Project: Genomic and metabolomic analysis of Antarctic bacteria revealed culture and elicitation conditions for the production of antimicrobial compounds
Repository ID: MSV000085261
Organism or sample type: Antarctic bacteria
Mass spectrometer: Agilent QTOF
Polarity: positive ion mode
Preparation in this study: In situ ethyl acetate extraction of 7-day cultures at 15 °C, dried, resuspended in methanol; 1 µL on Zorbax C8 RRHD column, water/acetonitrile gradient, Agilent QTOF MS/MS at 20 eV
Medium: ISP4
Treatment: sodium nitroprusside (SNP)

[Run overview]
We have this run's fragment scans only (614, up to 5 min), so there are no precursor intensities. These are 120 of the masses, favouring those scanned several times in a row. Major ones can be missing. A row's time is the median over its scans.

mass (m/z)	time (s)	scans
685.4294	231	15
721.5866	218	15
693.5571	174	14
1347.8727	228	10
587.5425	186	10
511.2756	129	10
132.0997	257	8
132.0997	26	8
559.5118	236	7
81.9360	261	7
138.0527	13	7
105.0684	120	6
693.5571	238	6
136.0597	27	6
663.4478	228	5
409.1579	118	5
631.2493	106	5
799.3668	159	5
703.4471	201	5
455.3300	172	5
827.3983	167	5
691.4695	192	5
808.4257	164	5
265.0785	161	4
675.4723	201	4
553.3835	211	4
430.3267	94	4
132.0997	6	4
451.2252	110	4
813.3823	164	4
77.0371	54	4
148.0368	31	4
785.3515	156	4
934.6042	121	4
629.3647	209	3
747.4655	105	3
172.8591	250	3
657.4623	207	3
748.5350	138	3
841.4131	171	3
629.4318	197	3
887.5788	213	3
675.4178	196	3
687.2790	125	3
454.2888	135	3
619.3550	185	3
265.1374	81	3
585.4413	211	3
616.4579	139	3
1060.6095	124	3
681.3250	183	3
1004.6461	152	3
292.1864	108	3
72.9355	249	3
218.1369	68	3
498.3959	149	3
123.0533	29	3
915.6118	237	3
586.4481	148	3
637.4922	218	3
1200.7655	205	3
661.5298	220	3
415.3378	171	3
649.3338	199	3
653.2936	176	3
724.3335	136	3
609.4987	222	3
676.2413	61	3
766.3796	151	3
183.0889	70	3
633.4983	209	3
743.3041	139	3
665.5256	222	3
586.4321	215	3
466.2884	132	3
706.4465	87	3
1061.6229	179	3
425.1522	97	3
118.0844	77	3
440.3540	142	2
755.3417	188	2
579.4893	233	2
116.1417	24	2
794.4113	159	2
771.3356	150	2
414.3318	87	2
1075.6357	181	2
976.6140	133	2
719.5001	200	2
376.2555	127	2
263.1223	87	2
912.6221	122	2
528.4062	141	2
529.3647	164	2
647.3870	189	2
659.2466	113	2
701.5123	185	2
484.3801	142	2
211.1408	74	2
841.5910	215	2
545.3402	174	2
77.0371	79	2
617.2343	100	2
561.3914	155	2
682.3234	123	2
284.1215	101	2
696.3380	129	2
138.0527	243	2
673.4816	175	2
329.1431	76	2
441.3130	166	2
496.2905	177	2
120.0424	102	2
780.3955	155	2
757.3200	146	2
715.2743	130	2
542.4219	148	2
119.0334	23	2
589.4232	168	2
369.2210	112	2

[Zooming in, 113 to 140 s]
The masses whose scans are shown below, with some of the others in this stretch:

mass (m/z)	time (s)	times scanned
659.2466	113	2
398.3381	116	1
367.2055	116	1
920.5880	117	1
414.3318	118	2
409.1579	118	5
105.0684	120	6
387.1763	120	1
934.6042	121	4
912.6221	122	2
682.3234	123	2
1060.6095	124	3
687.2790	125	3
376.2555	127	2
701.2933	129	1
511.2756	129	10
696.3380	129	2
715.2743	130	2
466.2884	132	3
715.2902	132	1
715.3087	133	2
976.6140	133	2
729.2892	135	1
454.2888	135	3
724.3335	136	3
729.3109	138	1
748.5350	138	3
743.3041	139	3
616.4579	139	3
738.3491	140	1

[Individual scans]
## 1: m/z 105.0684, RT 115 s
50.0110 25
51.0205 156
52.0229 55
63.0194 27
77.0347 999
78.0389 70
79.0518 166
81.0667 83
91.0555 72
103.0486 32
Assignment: Ion formula C8H9+; adduct and structure open. This scan alone may not settle the call. Some main peaks are unassigned, so the spectrum may be mixed.

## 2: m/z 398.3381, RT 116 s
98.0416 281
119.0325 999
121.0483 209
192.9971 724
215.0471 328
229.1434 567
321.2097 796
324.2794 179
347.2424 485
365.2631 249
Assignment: Ion formula C27H44NO+; adduct and structure open. This scan alone may not settle the call.

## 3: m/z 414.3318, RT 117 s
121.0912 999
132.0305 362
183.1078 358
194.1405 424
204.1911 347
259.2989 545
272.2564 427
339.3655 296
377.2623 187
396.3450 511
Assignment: Tentative composition C27H44NO2+. This scan alone may not settle the call.

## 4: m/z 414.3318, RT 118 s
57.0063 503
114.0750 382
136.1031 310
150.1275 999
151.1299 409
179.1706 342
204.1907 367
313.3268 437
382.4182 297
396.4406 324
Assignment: Tentative composition C27H44NO2+. This scan alone may not settle the call. Some main peaks are unassigned, so the spectrum may be mixed.

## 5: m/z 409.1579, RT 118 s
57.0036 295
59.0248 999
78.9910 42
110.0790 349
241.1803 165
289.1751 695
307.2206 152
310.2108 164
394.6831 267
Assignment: Tentative composition C22H26NaO6+. This scan alone may not settle the call.

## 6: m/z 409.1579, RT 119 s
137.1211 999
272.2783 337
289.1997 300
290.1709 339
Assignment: Tentative composition C22H26NaO6+. This scan alone may not settle the call. Some main peaks are unassigned, so the spectrum may be mixed.

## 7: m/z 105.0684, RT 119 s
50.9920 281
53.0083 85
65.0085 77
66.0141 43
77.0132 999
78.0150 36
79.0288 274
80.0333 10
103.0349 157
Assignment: Ion formula C8H9+; adduct and structure open. This scan alone may not settle the call. Some main peaks are unassigned, so the spectrum may be mixed.

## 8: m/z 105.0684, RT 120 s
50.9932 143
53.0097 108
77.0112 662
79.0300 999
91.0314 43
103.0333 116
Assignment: Ion formula C8H9+; adduct and structure open. This scan alone may not settle the call.

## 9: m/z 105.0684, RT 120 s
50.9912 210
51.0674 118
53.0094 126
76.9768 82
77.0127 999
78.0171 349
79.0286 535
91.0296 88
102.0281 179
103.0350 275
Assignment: Ion formula C8H9+; adduct and structure open. This scan alone may not settle the call. Some main peaks are unassigned, so the spectrum may be mixed.

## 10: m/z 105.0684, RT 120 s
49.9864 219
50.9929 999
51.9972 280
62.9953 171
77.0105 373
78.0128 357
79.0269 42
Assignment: Ion formula C8H9+; adduct and structure open. This scan alone may not settle the call. Some main peaks are unassigned, so the spectrum may be mixed.

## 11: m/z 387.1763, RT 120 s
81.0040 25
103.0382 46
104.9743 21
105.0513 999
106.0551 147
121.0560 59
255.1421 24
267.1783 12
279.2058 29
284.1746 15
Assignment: Tentative composition C22H27O6+. This scan alone may not settle the call. Some main peaks are unassigned, so the spectrum may be mixed.

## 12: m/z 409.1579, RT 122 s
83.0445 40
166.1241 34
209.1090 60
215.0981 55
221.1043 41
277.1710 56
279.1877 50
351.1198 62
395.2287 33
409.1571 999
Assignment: Tentative composition C22H26NaO6+. This scan alone may not settle the call.

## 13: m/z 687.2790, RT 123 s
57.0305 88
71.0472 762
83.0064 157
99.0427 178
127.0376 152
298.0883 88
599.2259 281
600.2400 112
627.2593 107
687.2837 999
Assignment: Tentative composition C30H48NaO16+. This ion alone may not settle the call.

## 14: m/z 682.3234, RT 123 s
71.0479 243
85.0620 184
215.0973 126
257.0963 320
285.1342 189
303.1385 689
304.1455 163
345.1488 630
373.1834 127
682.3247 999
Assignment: Likely formula C30H48O16 ([M+NH4]+, ion C30H52NO16+). This scan alone may not settle the call. Confidence 0.82.
Peak assignments:
682.3247 C30H52NO16+ precursor
373.1834 C18H29O8+
345.1488 C23H21O3+
303.1385 C21H19O2+
285.1342 C14H21O6+
257.0963 C19H13O+
71.0479 C4H7O+
Structure candidates for C30H48O16 [M+NH4]+, most likely first:
O-acyl sugar AS13, CCC(C)C(=O)OC1C(COC(C)=O)OC(OC2(CO)OC(CO)C(OC(C)=O)C2O)C(OC(=O)C(C)C)C1OC(=O)C(C)CC (10%)
CCC(C)C(=O)OC1C(OC2(COC(=O)CC(C)C)OC(COC(=O)C(C)C)C(OC(C)=O)C2O)OC(COC(C)=O)C(O)C1O (in silico) (9%)
none of these (81%)

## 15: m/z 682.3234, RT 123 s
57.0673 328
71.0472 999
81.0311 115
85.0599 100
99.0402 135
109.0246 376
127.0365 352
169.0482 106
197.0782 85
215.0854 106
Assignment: Likely formula C30H48O16 ([M+NH4]+, ion C30H52NO16+). Some main peaks are unassigned, so the spectrum may be mixed.

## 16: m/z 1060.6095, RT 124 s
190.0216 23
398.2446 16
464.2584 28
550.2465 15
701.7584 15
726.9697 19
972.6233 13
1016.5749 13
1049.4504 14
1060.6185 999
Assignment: Formula: undetermined. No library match.

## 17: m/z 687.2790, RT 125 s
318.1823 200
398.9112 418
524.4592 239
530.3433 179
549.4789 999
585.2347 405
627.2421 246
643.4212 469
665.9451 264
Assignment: Elutes with scan 14, and together they fit one molecule, C30H48O16, as [M+NH4]+ there and [M+Na]+ here. So this ion is probably C30H48NaO16+.

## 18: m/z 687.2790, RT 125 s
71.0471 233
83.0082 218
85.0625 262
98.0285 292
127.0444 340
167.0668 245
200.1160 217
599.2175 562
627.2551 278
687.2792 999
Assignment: Comes out with scan 14, and the two masses fit one molecule, C30H48O16, as [M+NH4]+ there and [M+Na]+ here. That would make the ion C30H48NaO16+.

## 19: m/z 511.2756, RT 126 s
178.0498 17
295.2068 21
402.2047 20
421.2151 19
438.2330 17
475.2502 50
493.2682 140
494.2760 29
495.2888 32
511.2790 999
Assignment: Precursor loses H2O to 493.2682. Ranked ion formulas (unconfirmed): C24H39N4O8+, score 0.11. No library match.

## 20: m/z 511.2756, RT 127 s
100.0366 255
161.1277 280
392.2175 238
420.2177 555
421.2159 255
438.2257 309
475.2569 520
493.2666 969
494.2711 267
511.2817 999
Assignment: Precursor loses H2O to 493.2666, 2 H2O to 475.2569. Ranked ion formulas (unconfirmed): C24H39N4O8+, score 0.08. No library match.

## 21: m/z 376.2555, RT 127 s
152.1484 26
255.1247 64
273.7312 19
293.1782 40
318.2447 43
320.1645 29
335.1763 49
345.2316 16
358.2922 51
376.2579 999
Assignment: Tentative composition C21H34N3O3+. This scan alone may not settle the call.

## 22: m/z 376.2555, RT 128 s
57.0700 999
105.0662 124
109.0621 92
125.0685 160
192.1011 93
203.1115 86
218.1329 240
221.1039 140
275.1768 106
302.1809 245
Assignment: [M+H]+ of C21H33N3O3; best candidate, uncertain: CC(C)(C)C(=O)Nc1cc(NC(=O)C(C)(C)C)cc(NC(=O)C(C)(C)C)c1. This scan alone may not settle the call. Confidence 0.59.
Peak assignments:
275.1768 C16H23N2O2+ (loss of C5H11NO)
192.1011 C11H14NO2+ (loss of C10H20N2O)
105.0662 C3H9N2O2+
57.0700 C4H9+
Structure candidates for C21H33N3O3 [M+H]+, most likely first:
CC(C)(C)C(=O)Nc1cc(NC(=O)C(C)(C)C)cc(NC(=O)C(C)(C)C)c1 (59%)
none of these (41%)

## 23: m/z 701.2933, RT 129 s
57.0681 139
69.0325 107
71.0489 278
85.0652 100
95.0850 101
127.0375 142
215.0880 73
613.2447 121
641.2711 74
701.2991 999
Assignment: Precursor loses C2H4O2 to 641.2711. Fragments with one fitting formula: 57.0681 C4H9+. Formula: undetermined. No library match.

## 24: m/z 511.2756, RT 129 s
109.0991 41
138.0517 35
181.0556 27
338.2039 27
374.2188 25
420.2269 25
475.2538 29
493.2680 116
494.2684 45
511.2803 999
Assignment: Precursor loses H2O to 493.2680, 2 H2O to 475.2538. Formula: undetermined. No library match.

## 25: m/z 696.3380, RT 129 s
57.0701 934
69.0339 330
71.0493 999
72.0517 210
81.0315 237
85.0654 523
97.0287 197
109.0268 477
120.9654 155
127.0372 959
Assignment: Tentative composition C31H54NO16+. Confidence 0.64.
Peak assignments:
127.0372 C6H7O3+
109.0268 C6H5O2+
97.0287 C5H5O2+
85.0654 C5H9O+
71.0493 C4H7O+
69.0339 C4H5O+
57.0701 C4H9+
Structure candidates for C31H50O16 [M+NH4]+, most likely first:
O-acyl sugar AS14, CCCC(C)C(=O)OC1C(COC(C)=O)OC(OC2(CO)OC(CO)C(OC(C)=O)C2O)C(OC(=O)C(C)C)C1OC(=O)C(C)CC (34%)
none of these (66%)

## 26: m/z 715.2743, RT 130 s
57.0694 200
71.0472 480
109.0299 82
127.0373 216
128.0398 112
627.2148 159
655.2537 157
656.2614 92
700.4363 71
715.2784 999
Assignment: Precursor loses C2H4O2 to 655.2537. Fragments with one fitting formula: 57.0694 C4H9+. Formula: undetermined. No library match.

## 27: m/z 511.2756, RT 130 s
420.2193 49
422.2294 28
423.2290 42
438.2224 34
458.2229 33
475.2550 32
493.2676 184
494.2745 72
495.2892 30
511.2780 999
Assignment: Precursor loses H2O to 493.2676, 2 H2O to 475.2550. Ranked ion formulas (unconfirmed): C29H39N2O6+, score 0.38. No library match.

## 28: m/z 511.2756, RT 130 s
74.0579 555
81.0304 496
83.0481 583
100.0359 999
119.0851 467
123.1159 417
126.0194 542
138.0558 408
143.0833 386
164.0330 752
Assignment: Formula: undetermined. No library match.

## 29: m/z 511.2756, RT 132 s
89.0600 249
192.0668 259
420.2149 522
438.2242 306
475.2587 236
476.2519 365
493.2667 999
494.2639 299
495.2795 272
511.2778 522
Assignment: Precursor loses H2O to 493.2667, C3H9NO2 to 420.2149. Fragments with one fitting formula: 89.0600 C4H9O2+. Often a marker: 89.0600 (polyethylene glycol unit); isomers are possible. Formula: undetermined. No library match.

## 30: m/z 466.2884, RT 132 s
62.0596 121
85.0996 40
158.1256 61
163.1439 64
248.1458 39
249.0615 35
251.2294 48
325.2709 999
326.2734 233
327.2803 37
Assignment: Level 3: LPE 17:1 | C22H44NO7P | [M+H]+. Double-bond position and branching are not determined.
Peak assignments:
325.2709 C20H37O3+ (loss of C2H8NO4P)
85.0996 C6H13+
62.0596 C2H8NO+

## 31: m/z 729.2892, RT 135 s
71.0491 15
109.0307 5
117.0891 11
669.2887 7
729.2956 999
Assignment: Likely formula C32H50O17 ([M+Na]+, ion C32H50NaO17+). This ion alone may not settle the call. Confidence 0.75.
Peak assignments:
729.2956 C32H50NaO17+ precursor
117.0891 C6H13O2+
71.0491 C4H7O+

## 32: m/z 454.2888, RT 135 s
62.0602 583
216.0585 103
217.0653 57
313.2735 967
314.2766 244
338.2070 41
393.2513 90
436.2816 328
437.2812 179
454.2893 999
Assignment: Level 3: LPE 16:0 | C21H44NO7P | [M+H]+. The spectrum gives chain length, not branching or attachment site.
Peak assignments:
454.2893 C21H45NO7P+ precursor
436.2816 C21H43NO6P+ (loss of H2O)
338.2070 C15H33NO5P+ (loss of C6H12O2)
313.2735 C19H37O3+ (loss of C2H8NO4P)
62.0602 C2H8NO+

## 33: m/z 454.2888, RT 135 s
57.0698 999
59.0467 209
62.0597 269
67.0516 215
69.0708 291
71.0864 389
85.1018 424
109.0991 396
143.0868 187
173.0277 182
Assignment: Likely the lipid LPE 16:0 (C21H44NO7P, [M+H]+). Confidence 0.72.
Peak assignments:
85.1018 C6H13+
71.0864 C5H11+
69.0708 C5H9+
62.0597 C2H8NO+
57.0698 C4H9+

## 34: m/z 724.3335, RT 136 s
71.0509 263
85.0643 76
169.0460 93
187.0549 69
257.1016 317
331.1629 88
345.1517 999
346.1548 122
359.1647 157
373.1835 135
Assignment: Comes out with scan 31, and together they fit one molecule, C32H50O17, as [M+Na]+ there and [M+NH4]+ here. The ion is then C32H54NO17+.
Peak assignments:
373.1835 C18H29O8+
359.1647 C24H23O3+
345.1517 C16H25O8+
257.1016 C12H17O6+
85.0643 C5H9O+

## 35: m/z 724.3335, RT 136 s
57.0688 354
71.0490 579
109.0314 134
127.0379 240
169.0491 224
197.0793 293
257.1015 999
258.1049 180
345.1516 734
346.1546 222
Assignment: Appears at about the same time as scan 31, and the two masses fit one molecule, C32H50O17, as [M+Na]+ there and [M+NH4]+ here. The ion is then C32H54NO17+.
Peak assignments:
345.1516 C16H25O8+
257.1015 C12H17O6+
197.0793 C10H13O4+
169.0491 C8H9O4+
127.0379 C6H7O3+
71.0490 C4H7O+
57.0688 C4H9+

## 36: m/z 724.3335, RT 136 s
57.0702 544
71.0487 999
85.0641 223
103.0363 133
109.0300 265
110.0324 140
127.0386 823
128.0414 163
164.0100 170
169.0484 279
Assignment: Comes out with scan 31, and together they fit one molecule, C32H50O17, as [M+Na]+ there and [M+NH4]+ here. So this ion is probably C32H54NO17+.
Peak assignments:
169.0484 C8H9O4+
127.0386 C6H7O3+
85.0641 C5H9O+
71.0487 C4H7O+
57.0702 C4H9+

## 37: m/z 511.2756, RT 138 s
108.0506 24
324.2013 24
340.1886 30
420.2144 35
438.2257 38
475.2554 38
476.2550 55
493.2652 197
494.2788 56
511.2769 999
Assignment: Precursor loses H2O to 493.2652, 2 H2O to 475.2554, C3H9NO2 to 420.2144. Formula: undetermined. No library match.

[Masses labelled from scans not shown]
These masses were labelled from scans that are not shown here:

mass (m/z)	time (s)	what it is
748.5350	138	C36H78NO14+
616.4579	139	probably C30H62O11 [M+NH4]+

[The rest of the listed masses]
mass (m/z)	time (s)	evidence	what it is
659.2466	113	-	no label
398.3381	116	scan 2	probably C27H44NO+
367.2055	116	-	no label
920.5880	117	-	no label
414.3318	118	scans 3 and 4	tentatively C27H44NO2+
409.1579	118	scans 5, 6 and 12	tentatively C22H26NaO6+
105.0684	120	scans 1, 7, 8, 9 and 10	probably C8H9+ (the spectrum may be mixed)
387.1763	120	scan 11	tentatively C22H27O6+ (the spectrum may be mixed)
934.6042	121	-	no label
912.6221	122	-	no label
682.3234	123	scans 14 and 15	probably C30H48O16 [M+NH4]+
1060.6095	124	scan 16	no label
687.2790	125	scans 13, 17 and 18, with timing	probably [M+Na]+ of the molecule that gives 682.3234 (C30H48O16)
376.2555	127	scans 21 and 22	tentatively CC(C)(C)C(=O)Nc1cc(NC(=O)C(C)(C)C)cc(NC(=O)C(C)(C)C)c1, C21H33N3O3 [M+H]+, usually a lab contaminant
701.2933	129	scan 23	no label
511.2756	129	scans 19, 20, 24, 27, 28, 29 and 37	no label
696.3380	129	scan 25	tentatively C31H54NO16+
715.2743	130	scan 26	no label
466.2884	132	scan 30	LPE 17:1, C22H44NO7P [M+H]+
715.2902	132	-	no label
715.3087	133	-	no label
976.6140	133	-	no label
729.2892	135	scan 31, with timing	probably [M+Na]+ of the molecule that gives 724.3335 (C32H50O17)
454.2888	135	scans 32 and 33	LPE 16:0, C21H44NO7P [M+H]+
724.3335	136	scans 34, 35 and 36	probably C32H50O17 [M+NH4]+
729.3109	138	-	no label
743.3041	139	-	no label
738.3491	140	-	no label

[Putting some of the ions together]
- At 123 s, 2 masses probably come from one molecule, C30H48O16: 682.3234 [M+NH4]+ and 687.2790 [M+Na]+.
- At 136 s, 2 masses probably come from one molecule, C32H50O17: 724.3335 [M+NH4]+ and 729.2892 [M+Na]+.